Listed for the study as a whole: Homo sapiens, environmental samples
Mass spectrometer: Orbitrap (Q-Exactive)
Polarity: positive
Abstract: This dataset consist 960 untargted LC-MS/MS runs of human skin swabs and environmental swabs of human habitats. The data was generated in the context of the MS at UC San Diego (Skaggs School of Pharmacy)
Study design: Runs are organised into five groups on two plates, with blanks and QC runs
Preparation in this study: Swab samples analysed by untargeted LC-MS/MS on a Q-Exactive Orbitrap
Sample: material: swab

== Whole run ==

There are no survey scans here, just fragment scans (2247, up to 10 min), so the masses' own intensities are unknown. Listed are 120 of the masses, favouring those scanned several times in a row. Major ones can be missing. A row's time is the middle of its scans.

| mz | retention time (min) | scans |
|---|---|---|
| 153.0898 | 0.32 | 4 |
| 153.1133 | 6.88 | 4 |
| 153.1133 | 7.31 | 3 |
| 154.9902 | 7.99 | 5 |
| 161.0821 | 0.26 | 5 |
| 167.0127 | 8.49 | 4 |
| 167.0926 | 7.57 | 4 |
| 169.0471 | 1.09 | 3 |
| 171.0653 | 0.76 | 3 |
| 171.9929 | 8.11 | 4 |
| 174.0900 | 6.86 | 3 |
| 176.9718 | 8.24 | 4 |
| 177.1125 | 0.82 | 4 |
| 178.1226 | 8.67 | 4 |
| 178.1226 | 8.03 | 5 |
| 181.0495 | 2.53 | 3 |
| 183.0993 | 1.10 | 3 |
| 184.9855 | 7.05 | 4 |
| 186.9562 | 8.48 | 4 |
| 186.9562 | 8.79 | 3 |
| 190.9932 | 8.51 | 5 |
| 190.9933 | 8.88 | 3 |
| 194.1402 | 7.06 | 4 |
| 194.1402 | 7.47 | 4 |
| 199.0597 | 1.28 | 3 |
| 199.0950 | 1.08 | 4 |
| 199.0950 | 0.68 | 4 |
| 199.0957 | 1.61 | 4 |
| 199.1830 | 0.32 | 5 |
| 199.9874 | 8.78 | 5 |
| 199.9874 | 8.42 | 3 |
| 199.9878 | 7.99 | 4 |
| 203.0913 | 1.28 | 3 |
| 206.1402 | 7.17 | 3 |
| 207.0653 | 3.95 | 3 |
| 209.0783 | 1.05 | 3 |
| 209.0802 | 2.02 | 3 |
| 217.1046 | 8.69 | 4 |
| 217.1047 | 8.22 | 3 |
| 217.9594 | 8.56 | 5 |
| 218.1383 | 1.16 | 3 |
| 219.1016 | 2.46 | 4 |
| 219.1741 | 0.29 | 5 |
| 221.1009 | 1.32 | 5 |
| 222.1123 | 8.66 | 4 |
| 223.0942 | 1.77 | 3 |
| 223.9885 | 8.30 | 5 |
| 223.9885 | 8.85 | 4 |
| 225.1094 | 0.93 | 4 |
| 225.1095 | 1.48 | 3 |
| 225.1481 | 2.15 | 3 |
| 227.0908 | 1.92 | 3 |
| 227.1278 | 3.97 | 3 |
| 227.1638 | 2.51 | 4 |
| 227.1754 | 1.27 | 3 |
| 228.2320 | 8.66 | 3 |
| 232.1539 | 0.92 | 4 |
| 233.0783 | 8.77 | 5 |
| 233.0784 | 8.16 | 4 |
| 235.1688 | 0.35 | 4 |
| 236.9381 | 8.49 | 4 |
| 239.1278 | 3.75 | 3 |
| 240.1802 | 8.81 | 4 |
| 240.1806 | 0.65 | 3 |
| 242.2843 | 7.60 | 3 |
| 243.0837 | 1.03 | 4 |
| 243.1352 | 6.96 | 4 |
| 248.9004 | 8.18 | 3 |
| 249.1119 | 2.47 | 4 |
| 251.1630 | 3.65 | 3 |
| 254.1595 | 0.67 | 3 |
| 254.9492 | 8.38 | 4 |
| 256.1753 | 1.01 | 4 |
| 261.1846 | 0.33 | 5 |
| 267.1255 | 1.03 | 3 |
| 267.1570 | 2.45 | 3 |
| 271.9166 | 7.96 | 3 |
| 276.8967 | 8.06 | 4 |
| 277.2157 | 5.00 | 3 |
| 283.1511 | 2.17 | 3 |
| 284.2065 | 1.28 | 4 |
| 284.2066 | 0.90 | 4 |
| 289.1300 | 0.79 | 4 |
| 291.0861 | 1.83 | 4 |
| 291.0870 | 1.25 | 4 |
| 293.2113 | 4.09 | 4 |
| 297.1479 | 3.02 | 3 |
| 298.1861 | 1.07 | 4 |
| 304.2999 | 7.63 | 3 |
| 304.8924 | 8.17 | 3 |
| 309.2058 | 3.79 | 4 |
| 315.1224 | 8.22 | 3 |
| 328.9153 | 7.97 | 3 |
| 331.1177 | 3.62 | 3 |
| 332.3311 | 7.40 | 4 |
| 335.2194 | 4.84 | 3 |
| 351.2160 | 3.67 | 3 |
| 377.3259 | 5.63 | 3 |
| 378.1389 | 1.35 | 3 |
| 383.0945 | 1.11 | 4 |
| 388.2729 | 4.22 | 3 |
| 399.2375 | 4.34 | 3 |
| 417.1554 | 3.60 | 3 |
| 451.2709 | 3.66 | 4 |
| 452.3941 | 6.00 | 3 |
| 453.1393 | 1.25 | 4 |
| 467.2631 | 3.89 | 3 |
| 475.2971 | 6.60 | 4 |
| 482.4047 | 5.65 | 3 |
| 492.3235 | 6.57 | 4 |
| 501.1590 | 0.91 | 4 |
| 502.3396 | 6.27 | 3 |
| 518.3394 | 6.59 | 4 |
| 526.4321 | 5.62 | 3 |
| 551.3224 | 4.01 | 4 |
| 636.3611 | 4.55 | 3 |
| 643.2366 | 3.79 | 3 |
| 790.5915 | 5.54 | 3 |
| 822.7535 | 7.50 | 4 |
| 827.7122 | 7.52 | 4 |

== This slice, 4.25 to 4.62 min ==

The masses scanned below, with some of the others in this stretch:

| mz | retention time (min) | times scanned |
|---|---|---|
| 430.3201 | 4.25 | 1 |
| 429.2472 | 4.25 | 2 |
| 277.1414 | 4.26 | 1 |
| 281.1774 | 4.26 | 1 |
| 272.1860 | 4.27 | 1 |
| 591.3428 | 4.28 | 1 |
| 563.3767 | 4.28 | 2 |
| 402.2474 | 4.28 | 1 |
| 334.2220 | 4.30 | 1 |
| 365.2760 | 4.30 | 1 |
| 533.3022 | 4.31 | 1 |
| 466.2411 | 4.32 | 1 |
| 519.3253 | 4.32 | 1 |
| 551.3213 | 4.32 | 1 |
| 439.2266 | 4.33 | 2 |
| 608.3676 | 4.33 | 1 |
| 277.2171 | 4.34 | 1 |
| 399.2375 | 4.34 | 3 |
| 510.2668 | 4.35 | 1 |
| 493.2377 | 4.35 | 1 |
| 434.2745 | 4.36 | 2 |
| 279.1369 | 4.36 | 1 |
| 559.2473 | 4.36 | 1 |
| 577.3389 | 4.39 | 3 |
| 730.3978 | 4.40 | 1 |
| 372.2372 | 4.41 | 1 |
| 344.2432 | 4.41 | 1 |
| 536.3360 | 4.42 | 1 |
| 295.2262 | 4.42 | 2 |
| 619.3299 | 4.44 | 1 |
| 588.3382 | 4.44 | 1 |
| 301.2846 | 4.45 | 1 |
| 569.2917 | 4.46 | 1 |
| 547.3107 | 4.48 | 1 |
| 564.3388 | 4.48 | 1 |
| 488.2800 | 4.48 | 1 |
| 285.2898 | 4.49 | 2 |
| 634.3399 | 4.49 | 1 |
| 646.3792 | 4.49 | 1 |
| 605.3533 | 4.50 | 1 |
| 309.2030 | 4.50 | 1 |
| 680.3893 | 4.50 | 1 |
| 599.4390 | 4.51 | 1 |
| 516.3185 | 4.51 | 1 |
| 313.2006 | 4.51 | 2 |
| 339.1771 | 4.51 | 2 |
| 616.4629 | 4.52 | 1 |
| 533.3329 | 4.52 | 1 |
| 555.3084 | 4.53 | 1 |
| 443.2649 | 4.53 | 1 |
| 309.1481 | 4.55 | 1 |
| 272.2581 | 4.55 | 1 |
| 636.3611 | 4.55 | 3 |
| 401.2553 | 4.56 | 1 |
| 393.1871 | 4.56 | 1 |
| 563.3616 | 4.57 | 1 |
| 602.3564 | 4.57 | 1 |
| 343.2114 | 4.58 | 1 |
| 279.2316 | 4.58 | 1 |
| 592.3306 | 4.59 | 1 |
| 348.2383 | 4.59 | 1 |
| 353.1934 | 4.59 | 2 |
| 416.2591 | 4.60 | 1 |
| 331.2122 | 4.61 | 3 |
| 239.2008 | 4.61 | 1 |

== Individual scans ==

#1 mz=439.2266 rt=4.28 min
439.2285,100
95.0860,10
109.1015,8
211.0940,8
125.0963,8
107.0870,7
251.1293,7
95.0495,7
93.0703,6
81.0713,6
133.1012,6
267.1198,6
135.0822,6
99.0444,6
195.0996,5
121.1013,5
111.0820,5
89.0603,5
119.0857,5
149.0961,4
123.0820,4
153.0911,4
Fragments with one fitting formula: 121.1013 C9H13+, 119.0857 C9H11+, 109.1015 C8H13+, 99.0444 C5H7O2+, 95.0860 C7H11+, 95.0495 C6H7O+, 93.0703 C7H9+, 89.0603 C4H9O2+. Possible markers: 89.0603 (polyethylene glycol unit).

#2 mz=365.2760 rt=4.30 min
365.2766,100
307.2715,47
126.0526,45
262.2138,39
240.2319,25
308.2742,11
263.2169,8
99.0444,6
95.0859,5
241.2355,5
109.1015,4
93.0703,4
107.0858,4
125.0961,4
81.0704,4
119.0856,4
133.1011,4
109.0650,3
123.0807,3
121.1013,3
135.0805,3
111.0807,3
[M+Na]+ of C19H38N2O3; probably Lauramidopropyl betaine, CCCCCCCCCCCC(=O)NCCC[N+](C)(C)CC(=O)[O-] or a near isomer. Confidence 0.83.
Annotated peaks:
- 81.0704 C6H9+
- 93.0703 C7H9+
- 95.0859 C7H11+
- 99.0444 C5H7O2+
- 107.0858 C8H11+
- 109.0650 C7H9O+
- 109.1015 C8H13+
- 111.0807 C7H11O+
- 119.0856 C9H11+
- 121.1013 C9H13+
- 123.0807 C8H11O+
- 126.0526 C4H9NNaO2+
- 135.0805 C9H11O+
- 240.2319 C15H30NO+
- 262.2138 C15H29NNaO+
- 307.2715 C17H36N2NaO+ loss of C2H2O2
- 365.2766 precursor

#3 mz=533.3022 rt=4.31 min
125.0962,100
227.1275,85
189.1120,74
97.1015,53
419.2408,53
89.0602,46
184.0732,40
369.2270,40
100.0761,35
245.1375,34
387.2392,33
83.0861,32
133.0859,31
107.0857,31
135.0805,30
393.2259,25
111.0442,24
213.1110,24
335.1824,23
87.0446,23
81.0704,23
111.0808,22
Fragments with one fitting formula: 111.0808 C7H11O+, 111.0442 C6H7O2+, 107.0857 C8H11+, 100.0761 C5H10NO+, 97.1015 C7H13+, 89.0602 C4H9O2+, 87.0446 C4H7O2+, 83.0861 C6H11+, 81.0704 C6H9+. Possible markers: 89.0602 (polyethylene glycol unit).

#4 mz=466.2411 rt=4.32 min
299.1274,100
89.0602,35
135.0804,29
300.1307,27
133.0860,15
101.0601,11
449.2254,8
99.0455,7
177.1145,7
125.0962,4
Fragments with one fitting formula: 101.0601 C5H9O2+, 89.0602 C4H9O2+. Possible markers: 89.0602 (polyethylene glycol unit).

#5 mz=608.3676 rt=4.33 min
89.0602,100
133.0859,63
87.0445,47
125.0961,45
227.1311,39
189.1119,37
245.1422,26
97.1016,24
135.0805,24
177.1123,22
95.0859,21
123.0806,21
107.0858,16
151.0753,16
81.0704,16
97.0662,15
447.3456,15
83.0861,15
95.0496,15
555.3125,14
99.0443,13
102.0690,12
Fragments with one fitting formula: 123.0806 C8H11O+, 107.0858 C8H11+, 99.0443 C5H7O2+, 97.1016 C7H13+, 95.0859 C7H11+, 95.0496 C6H7O+, 89.0602 C4H9O2+, 87.0445 C4H7O2+, 83.0861 C6H11+, 81.0704 C6H9+. Possible markers: 89.0602 (polyethylene glycol unit).

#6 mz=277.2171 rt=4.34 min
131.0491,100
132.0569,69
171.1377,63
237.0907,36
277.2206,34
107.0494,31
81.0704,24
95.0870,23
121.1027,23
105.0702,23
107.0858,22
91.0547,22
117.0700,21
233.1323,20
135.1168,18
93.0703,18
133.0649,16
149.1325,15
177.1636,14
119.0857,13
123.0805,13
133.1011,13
The ion is C18H29O2+. A better scan would help confirm this. Confidence 0.93.
Annotated peaks:
- 81.0704 C6H9+
- 91.0547 C7H7+
- 93.0703 C7H9+
- 105.0702 C8H9+
- 107.0494 C7H7O+
- 107.0858 C8H11+
- 117.0700 C9H9+
- 119.0857 C9H11+
- 123.0805 C8H11O+
- 131.0491 C9H7O+
- 132.0569 C9H8O+•
- 133.0649 C9H9O+
- 135.1168 C10H15+
- 149.1325 C11H17+
- 171.1377 C10H19O2+
- 177.1636 C13H21+

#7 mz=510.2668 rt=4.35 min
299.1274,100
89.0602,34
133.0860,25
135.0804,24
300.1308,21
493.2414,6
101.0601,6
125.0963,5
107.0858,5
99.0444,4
Fragments with one fitting formula: 101.0601 C5H9O2+, 89.0602 C4H9O2+. Possible markers: 89.0602 (polyethylene glycol unit).

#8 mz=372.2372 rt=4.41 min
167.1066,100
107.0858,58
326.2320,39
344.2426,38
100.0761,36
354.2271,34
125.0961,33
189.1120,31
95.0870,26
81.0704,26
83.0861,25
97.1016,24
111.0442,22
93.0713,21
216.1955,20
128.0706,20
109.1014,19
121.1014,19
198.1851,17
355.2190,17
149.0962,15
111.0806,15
The ion is C19H34NO6+. Confidence 0.99.
Annotated peaks:
- 81.0704 C6H9+
- 83.0861 C6H11+
- 97.1016 C7H13+
- 107.0858 C8H11+
- 109.1014 C8H13+
- 111.0442 C6H7O2+
- 111.0806 C7H11O+
- 121.1014 C9H13+
- 149.0962 C10H13O+
- 167.1066 C10H15O2+
- 189.1120 C9H17O4+
- 198.1851 C12H24NO+
- 216.1955 C12H26NO2+
- 326.2320 C18H32NO4+ loss of CH2O2
- 344.2426 C18H34NO5+ loss of CO
- 354.2271 C19H32NO5+ loss of H2O

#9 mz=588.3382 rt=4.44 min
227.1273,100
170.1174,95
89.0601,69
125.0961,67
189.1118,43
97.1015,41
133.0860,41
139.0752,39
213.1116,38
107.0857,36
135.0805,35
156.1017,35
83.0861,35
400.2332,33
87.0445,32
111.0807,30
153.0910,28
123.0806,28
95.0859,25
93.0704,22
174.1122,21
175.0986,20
Best ion formula, uncertain: C29H50NO11+. Confidence 0.59.
Annotated peaks:
- 83.0861 C6H11+
- 87.0445 C4H7O2+
- 89.0601 C4H9O2+
- 93.0704 C7H9+
- 95.0859 C7H11+
- 97.1015 C7H13+
- 107.0857 C8H11+
- 111.0807 C7H11O+
- 123.0806 C8H11O+
- 135.0805 C9H11O+
- 139.0752 C8H11O2+
- 153.0910 C9H13O2+
- 156.1017 C8H14NO2+
- 170.1174 C9H16NO2+
- 174.1122 C8H16NO3+
- 175.0986 C11H13NO+•
- 189.1118 C9H17O4+
- 213.1116 C11H17O4+
- 227.1273 C12H19O4+
- 400.2332 C20H34NO7+

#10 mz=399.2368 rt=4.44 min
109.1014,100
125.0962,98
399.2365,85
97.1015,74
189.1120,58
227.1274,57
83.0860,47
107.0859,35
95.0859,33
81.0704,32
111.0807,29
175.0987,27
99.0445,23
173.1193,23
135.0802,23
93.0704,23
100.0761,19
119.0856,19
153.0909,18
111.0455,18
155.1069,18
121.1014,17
Likely formula C21H34O7 ([M+H]+, ion C21H35O7+). Confidence 0.71.
Annotated peaks:
- 81.0704 C6H9+
- 83.0860 C6H11+
- 93.0704 C7H9+
- 95.0859 C7H11+
- 97.1015 C7H13+
- 99.0445 C5H7O2+
- 107.0859 C8H11+
- 109.1014 C8H13+
- 111.0807 C7H11O+
- 119.0856 C9H11+
- 121.1014 C9H13+
- 135.0802 C9H11O+
- 153.0909 C9H13O2+
- 155.1069 C9H15O2+
- 189.1120 C9H17O4+
- 227.1274 C12H19O4+
- 399.2365 precursor

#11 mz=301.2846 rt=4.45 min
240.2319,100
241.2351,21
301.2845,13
[M+H]+ of C17H36N2O2; probably lauramidopropyl dimethylamine oxide, CCCCCCCCCCCC(=O)NCCC[N+](C)(C)[O-] or a near isomer. Confidence 0.76.
Annotated peaks:
- 240.2319 C15H30NO+ loss of C2H7NO
- 301.2845 precursor

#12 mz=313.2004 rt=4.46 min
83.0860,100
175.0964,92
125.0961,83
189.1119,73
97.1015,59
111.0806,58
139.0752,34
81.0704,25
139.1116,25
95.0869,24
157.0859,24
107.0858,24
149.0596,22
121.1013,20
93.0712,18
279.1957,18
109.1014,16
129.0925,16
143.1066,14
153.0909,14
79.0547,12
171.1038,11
Best ion formula, uncertain: C17H29O5+. A better scan would help confirm this. Confidence 0.86.
Annotated peaks:
- 79.0547 C6H7+
- 81.0704 C6H9+
- 83.0860 C6H11+
- 97.1015 C7H13+
- 107.0858 C8H11+
- 109.1014 C8H13+
- 111.0806 C7H11O+
- 121.1013 C9H13+
- 139.0752 C8H11O2+
- 139.1116 C9H15O+
- 143.1066 C8H15O2+
- 149.0596 C9H9O2+
- 153.0909 C9H13O2+
- 157.0859 C8H13O3+
- 175.0964 C8H15O4+
- 189.1119 C9H17O4+

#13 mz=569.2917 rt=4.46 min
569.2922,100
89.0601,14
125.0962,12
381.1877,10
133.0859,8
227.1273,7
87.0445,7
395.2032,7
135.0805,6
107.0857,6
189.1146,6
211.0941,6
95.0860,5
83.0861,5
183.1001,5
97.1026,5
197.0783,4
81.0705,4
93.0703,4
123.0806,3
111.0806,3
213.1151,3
Best ion formula, uncertain: C27H46NaO11+.
Annotated peaks:
- 81.0705 C6H9+
- 83.0861 C6H11+
- 87.0445 C4H7O2+
- 89.0601 C4H9O2+
- 93.0703 C7H9+
- 95.0860 C7H11+
- 107.0857 C8H11+
- 111.0806 C7H11O+
- 123.0806 C8H11O+
- 135.0805 C9H11O+
- 183.1001 C8H16NaO3+
- 197.0783 C8H14NaO4+
- 211.0941 C9H16NaO4+
- 227.1273 C12H19O4+
- 381.1877 C18H30NaO7+
- 395.2032 C19H32NaO7+
- 569.2922 precursor

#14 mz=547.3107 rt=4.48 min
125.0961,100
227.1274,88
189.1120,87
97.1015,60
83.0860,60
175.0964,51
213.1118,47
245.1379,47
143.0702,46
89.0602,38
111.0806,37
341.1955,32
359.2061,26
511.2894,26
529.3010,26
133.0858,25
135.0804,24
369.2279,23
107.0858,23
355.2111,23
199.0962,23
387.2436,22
Best ion formula, uncertain: C27H47O11+.
Annotated peaks:
- 83.0860 C6H11+
- 89.0602 C4H9O2+
- 97.1015 C7H13+
- 107.0858 C8H11+
- 111.0806 C7H11O+
- 135.0804 C9H11O+
- 143.0702 C7H11O3+
- 175.0964 C8H15O4+
- 189.1120 C9H17O4+
- 199.0962 C10H15O4+
- 213.1118 C11H17O4+
- 227.1274 C12H19O4+
- 245.1379 C12H21O5+
- 341.1955 C18H29O6+
- 355.2111 C19H31O6+
- 359.2061 C18H31O7+
- 369.2279 C20H33O6+
- 511.2894 C27H43O9+ loss of 2 H2O
- 529.3010 C27H45O10+ loss of H2O

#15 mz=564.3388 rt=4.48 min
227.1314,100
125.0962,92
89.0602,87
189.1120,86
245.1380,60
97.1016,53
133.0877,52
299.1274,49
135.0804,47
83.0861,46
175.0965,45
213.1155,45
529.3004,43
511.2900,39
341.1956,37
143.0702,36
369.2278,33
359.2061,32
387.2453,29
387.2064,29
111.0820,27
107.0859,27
Best ion formula, uncertain: C27H50NO11+. Confidence 0.79.
Annotated peaks:
- 83.0861 C6H11+
- 89.0602 C4H9O2+
- 97.1016 C7H13+
- 107.0859 C8H11+
- 135.0804 C9H11O+
- 143.0702 C7H11O3+
- 175.0965 C8H15O4+
- 189.1120 C9H17O4+
- 213.1155 C14H15NO+•
- 227.1314 C15H17NO+•
- 245.1380 C12H21O5+
- 299.1274 C18H19O4+
- 341.1956 C18H29O6+
- 359.2061 C18H31O7+
- 369.2278 C20H33O6+
- 511.2900 C27H43O9+ loss of 2 H2O + NH3
- 529.3004 C27H45O10+ loss of H2O + NH3

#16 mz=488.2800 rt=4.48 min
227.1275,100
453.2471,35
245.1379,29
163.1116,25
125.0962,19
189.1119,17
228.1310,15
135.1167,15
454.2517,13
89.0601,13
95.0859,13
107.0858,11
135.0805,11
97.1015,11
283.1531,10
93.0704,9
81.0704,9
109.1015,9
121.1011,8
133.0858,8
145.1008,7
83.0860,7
Fragments with one fitting formula: 145.1008 C11H13+, 135.1167 C10H15+, 121.1011 C9H13+, 109.1015 C8H13+, 107.0858 C8H11+, 97.1015 C7H13+, 95.0859 C7H11+, 93.0704 C7H9+, 89.0601 C4H9O2+, 83.0860 C6H11+, 81.0704 C6H9+.

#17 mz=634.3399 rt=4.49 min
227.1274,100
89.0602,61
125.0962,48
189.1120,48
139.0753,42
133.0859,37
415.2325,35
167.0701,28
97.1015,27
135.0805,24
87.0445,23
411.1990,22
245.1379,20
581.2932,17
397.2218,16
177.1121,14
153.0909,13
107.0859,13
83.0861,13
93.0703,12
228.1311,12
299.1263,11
Best ion formula, uncertain: C30H52NO13+. Confidence 0.69.
Annotated peaks:
- 83.0861 C6H11+
- 87.0445 C4H7O2+
- 89.0602 C4H9O2+
- 93.0703 C7H9+
- 97.1015 C7H13+
- 107.0859 C8H11+
- 135.0805 C9H11O+
- 139.0753 C8H11O2+
- 153.0909 C9H13O2+
- 167.0701 C9H11O3+
- 177.1121 C8H17O4+
- 189.1120 C9H17O4+
- 227.1274 C12H19O4+
- 245.1379 C12H21O5+
- 397.2218 C21H33O7+
- 415.2325 C21H35O8+

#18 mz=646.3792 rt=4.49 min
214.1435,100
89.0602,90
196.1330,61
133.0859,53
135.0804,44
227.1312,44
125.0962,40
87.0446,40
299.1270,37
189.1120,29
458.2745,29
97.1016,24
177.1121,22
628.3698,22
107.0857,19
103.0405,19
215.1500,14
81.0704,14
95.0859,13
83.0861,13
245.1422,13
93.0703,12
The ion is C32H56NO12+. Confidence 0.98.
Annotated peaks:
- 81.0704 C6H9+
- 83.0861 C6H11+
- 87.0446 C4H7O2+
- 89.0602 C4H9O2+
- 93.0703 C7H9+
- 95.0859 C7H11+
- 97.1016 C7H13+
- 107.0857 C8H11+
- 135.0804 C9H11O+
- 177.1121 C8H17O4+
- 189.1120 C9H17O4+
- 196.1330 C11H18NO2+
- 214.1435 C11H20NO3+
- 227.1312 C15H17NO+•
- 245.1422 C15H19NO2+•
- 299.1270 C18H19O4+
- 458.2745 C23H40NO8+
- 628.3698 C32H54NO11+ loss of H2O

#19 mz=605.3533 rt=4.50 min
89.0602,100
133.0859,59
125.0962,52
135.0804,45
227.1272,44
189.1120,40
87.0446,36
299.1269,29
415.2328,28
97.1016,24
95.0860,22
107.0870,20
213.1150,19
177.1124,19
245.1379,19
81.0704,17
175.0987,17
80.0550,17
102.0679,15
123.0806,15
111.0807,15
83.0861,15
Likely formula C30H52O12 ([M+H]+, ion C30H53O12+). Confidence 0.75.
Annotated peaks:
- 81.0704 C6H9+
- 83.0861 C6H11+
- 87.0446 C4H7O2+
- 89.0602 C4H9O2+
- 95.0860 C7H11+
- 97.1016 C7H13+
- 111.0807 C7H11O+
- 123.0806 C8H11O+
- 135.0804 C9H11O+
- 177.1124 C8H17O4+
- 189.1120 C9H17O4+
- 227.1272 C12H19O4+
- 245.1379 C12H21O5+
- 299.1269 C18H19O4+
- 415.2328 C21H35O8+

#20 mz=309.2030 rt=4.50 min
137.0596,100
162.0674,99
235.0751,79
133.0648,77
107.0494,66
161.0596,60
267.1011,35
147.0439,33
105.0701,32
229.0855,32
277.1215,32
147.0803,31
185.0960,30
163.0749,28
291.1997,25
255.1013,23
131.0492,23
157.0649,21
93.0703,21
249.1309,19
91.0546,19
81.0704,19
Best ion formula, uncertain: C18H29O4+. Confidence 0.79.
Annotated peaks:
- 81.0704 C6H9+
- 91.0546 C7H7+
- 93.0703 C7H9+
- 105.0701 C8H9+
- 107.0494 C7H7O+
- 131.0492 C9H7O+
- 133.0648 C9H9O+
- 137.0596 C8H9O2+
- 147.0439 C9H7O2+
- 147.0803 C10H11O+
- 157.0649 C11H9O+
- 161.0596 C10H9O2+
- 162.0674 C10H10O2+•
- 163.0749 C10H11O2+

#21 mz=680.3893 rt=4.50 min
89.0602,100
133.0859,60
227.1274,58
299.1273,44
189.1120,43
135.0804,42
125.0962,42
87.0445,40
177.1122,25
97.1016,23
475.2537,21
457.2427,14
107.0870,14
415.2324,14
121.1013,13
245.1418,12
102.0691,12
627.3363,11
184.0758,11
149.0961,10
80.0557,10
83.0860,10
Likely formula C32H54O14 ([M+NH4]+, ion C32H58NO14+). Confidence 0.79.
Annotated peaks:
- 83.0860 C6H11+
- 87.0445 C4H7O2+
- 89.0602 C4H9O2+
- 97.1016 C7H13+
- 121.1013 C9H13+
- 135.0804 C9H11O+
- 149.0961 C10H13O+
- 177.1122 C8H17O4+
- 184.0758 C12H10NO+
- 189.1120 C9H17O4+
- 227.1274 C12H19O4+
- 245.1418 C15H19NO2+•
- 299.1273 C18H19O4+
- 415.2324 C21H35O8+
- 457.2427 C23H37O9+
- 475.2537 C23H39O10+
- 627.3363 C32H51O12+ loss of 2 H2O + NH3

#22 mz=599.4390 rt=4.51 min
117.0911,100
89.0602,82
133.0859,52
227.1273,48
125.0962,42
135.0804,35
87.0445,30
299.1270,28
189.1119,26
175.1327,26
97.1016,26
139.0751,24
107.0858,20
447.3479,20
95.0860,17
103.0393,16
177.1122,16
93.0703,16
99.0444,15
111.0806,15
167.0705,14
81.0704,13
[M+H]+ of C30H62O11; probably PPG (10), CC(O)COC(C)COC(C)COC(C)COC(C)COC(C)COC(C)COC(C)COC(C)COC(C)CO or a near isomer. A better scan would help confirm this. Confidence 0.85.
Possible structures for C30H62O11 [M+H]+ (probability):
- PPG (10), CC(O)COC(C)COC(C)COC(C)COC(C)COC(C)COC(C)COC(C)COC(C)COC(C)CO, p=41%
- CC(O)COC(C)COC(C)COC(C)COC(C)COCC(C)OCC(C)OCC(C)OCC(C)OCC(C)O, p=7%
- other, p=52%
Annotated peaks:
- 81.0704 C6H9+
- 87.0445 C4H7O2+
- 89.0602 C4H9O2+
- 93.0703 C7H9+
- 95.0860 C7H11+
- 97.1016 C7H13+
- 99.0444 C5H7O2+
- 103.0393 C4H7O3+
- 107.0858 C8H11+
- 111.0806 C7H11O+
- 117.0911 C6H13O2+
- 135.0804 C9H11O+
- 139.0751 C8H11O2+
- 167.0705 C9H11O3+
- 175.1327 C9H19O3+
- 177.1122 C8H17O4+
- 189.1119 C9H17O4+
- 227.1273 C12H19O4+

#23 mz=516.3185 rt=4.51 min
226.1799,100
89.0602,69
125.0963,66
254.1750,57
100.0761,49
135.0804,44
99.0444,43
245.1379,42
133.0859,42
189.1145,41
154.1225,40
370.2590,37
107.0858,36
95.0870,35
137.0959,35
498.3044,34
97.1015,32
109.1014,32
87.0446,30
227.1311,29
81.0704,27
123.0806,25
Fragments with one fitting formula: 123.0806 C8H11O+, 109.1014 C8H13+, 107.0858 C8H11+, 100.0761 C5H10NO+, 99.0444 C5H7O2+, 97.1015 C7H13+, 89.0602 C4H9O2+, 87.0446 C4H7O2+, 81.0704 C6H9+. Possible markers: 89.0602 (polyethylene glycol unit). Formula candidates: C26H46NO9+ 0.47.

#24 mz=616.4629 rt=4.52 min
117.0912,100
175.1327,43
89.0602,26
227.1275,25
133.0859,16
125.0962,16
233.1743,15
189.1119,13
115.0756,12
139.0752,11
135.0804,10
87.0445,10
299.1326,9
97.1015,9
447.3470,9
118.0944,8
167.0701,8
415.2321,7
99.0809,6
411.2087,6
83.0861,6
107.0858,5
[M+NH4]+ of C30H62O11; probably PPG (10), CC(O)COC(C)COC(C)COC(C)COC(C)COC(C)COC(C)COC(C)COC(C)COC(C)CO or a near isomer. A better scan would help confirm this. Confidence 0.83.
Possible structures for C30H62O11 [M+NH4]+ (probability):
- PPG (10), CC(O)COC(C)COC(C)COC(C)COC(C)COC(C)COC(C)COC(C)COC(C)COC(C)CO, p=43%
- CC(O)COC(C)COC(C)COC(C)COC(C)COCC(C)OCC(C)OCC(C)OCC(C)OCC(C)O, p=4%
- other, p=53%
Annotated peaks:
- 83.0861 C6H11+
- 87.0445 C4H7O2+
- 89.0602 C4H9O2+
- 97.1015 C7H13+
- 99.0809 C6H11O+
- 107.0858 C8H11+
- 115.0756 C6H11O2+
- 117.0912 C6H13O2+
- 135.0804 C9H11O+
- 139.0752 C8H11O2+
- 167.0701 C9H11O3+
- 175.1327 C9H19O3+
- 189.1119 C9H17O4+
- 227.1275 C12H19O4+
- 233.1743 C12H25O4+
- 299.1326 C11H23O9+

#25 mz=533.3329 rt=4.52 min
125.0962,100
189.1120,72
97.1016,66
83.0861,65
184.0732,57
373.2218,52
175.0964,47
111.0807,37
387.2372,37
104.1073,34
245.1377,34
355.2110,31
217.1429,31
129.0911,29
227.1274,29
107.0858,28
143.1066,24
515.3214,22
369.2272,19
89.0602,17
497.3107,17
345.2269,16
Fragments with one fitting formula: 111.0807 C7H11O+, 107.0858 C8H11+, 104.1073 C5H14NO+, 97.1016 C7H13+, 89.0602 C4H9O2+, 83.0861 C6H11+. Possible markers: 104.1073 (choline), 89.0602 (polyethylene glycol unit). Formula candidates: C28H45N4O6+ 0.11.

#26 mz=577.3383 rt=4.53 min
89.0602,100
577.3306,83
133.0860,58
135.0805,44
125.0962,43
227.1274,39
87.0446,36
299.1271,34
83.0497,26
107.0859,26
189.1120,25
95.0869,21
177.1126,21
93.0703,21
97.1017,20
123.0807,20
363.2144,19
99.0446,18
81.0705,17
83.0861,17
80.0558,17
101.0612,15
Fragments with one fitting formula: 123.0807 C8H11O+, 107.0859 C8H11+, 99.0446 C5H7O2+, 97.1017 C7H13+, 93.0703 C7H9+, 89.0602 C4H9O2+, 87.0446 C4H7O2+, 83.0861 C6H11+, 83.0497 C5H7O+, 81.0705 C6H9+. Possible markers: 89.0602 (polyethylene glycol unit). Formula candidates: C32H49O9+ 0.36.

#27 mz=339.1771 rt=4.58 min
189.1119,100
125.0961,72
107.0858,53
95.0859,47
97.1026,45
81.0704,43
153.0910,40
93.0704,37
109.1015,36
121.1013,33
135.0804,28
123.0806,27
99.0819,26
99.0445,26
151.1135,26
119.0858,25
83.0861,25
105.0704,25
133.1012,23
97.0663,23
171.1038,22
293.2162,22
Fragments with one fitting formula: 123.0806 C8H11O+, 121.1013 C9H13+, 119.0858 C9H11+, 109.1015 C8H13+, 107.0858 C8H11+, 105.0704 C8H9+, 99.0445 C5H7O2+, 95.0859 C7H11+, 93.0704 C7H9+, 83.0861 C6H11+, 81.0704 C6H9+.

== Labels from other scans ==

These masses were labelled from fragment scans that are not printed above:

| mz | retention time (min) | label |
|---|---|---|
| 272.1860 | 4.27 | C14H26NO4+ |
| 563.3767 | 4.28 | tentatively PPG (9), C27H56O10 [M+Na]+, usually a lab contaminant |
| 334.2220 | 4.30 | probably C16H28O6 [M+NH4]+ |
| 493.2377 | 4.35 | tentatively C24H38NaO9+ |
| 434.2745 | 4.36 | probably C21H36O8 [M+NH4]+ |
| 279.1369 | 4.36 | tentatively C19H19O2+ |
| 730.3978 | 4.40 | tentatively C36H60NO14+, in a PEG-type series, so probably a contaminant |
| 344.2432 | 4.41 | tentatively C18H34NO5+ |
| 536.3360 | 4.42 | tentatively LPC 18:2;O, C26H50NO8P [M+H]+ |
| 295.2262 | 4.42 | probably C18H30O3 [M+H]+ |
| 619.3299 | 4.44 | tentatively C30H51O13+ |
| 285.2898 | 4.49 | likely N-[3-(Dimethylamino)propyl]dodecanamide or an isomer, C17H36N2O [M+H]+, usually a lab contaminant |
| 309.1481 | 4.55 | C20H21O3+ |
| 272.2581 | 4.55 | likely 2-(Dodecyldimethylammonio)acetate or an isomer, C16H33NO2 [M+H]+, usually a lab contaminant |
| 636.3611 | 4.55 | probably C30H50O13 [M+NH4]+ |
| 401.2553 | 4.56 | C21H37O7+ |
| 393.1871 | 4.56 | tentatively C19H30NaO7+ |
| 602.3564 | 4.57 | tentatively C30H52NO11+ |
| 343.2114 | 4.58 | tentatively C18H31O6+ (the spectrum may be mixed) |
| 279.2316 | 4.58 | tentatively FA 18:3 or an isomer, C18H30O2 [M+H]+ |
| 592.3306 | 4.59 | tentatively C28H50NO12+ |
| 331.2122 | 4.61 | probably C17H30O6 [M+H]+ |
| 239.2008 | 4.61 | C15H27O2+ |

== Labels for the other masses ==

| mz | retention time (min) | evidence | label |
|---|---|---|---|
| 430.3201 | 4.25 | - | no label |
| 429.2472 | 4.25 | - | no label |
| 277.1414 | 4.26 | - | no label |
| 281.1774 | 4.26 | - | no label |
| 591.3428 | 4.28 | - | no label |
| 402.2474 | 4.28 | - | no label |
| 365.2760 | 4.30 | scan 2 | likely Lauramidopropyl betaine or an isomer, C19H38N2O3 [M+Na]+, usually a lab contaminant |
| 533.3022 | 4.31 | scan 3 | no label |
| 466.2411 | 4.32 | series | likely an ethoxylated polymer, one of a series 44.026 Da apart in neutral mass |
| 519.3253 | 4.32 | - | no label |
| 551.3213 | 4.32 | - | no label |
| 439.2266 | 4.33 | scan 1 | no label |
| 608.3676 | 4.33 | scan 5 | no label |
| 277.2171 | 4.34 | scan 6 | probably C18H29O2+ |
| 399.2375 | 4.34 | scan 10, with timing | probably [M+H-H2O]+ of the molecule that gives 434.2745 (C21H36O8) |
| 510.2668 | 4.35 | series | likely an ethoxylated polymer, one of a series 44.026 Da apart in neutral mass |
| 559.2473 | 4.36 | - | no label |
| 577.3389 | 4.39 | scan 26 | no label |
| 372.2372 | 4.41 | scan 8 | C19H34NO6+ |
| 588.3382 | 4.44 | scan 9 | tentatively C29H50NO11+ |
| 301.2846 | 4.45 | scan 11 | likely lauramidopropyl dimethylamine oxide or an isomer, C17H36N2O2 [M+H]+, usually a lab contaminant |
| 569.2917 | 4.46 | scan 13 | tentatively C27H46NaO11+ |
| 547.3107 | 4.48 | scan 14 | tentatively C27H47O11+ |
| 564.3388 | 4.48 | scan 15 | tentatively C27H50NO11+ |
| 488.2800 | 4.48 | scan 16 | no label |
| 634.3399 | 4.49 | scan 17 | tentatively C30H52NO13+ |
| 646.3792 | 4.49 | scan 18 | C32H56NO12+ |
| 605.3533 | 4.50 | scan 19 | probably C30H52O12 [M+H]+ |
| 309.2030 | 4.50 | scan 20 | tentatively C18H29O4+ |
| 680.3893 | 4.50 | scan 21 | probably C32H54O14 [M+NH4]+ |
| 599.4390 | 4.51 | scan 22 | likely PPG (10) or an isomer, C30H62O11 [M+H]+, usually a lab contaminant |
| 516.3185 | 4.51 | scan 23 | no label |
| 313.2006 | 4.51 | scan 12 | tentatively C17H29O5+ |
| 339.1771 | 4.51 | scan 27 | no label |
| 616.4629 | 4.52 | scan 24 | likely PPG (10) or an isomer, C30H62O11 [M+NH4]+, usually a lab contaminant |
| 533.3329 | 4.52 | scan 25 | no label |
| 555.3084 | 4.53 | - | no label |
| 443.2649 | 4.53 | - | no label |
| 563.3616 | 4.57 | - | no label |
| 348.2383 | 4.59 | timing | probably [M+NH4]+ of the molecule that gives 331.2122 (C17H30O6) |
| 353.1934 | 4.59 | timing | probably [M+Na]+ of the molecule that gives 331.2122 (C17H30O6) |
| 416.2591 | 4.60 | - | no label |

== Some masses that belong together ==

- At 4.36 min, 2 masses probably come from one molecule, C21H36O8: 434.2745 [M+NH4]+ and 399.2375 [M+H-H2O]+.
- At 4.61 min, 3 masses probably come from one molecule, C17H30O6: 331.2122 [M+H]+, 353.1934 [M+Na]+ and 348.2383 [M+NH4]+.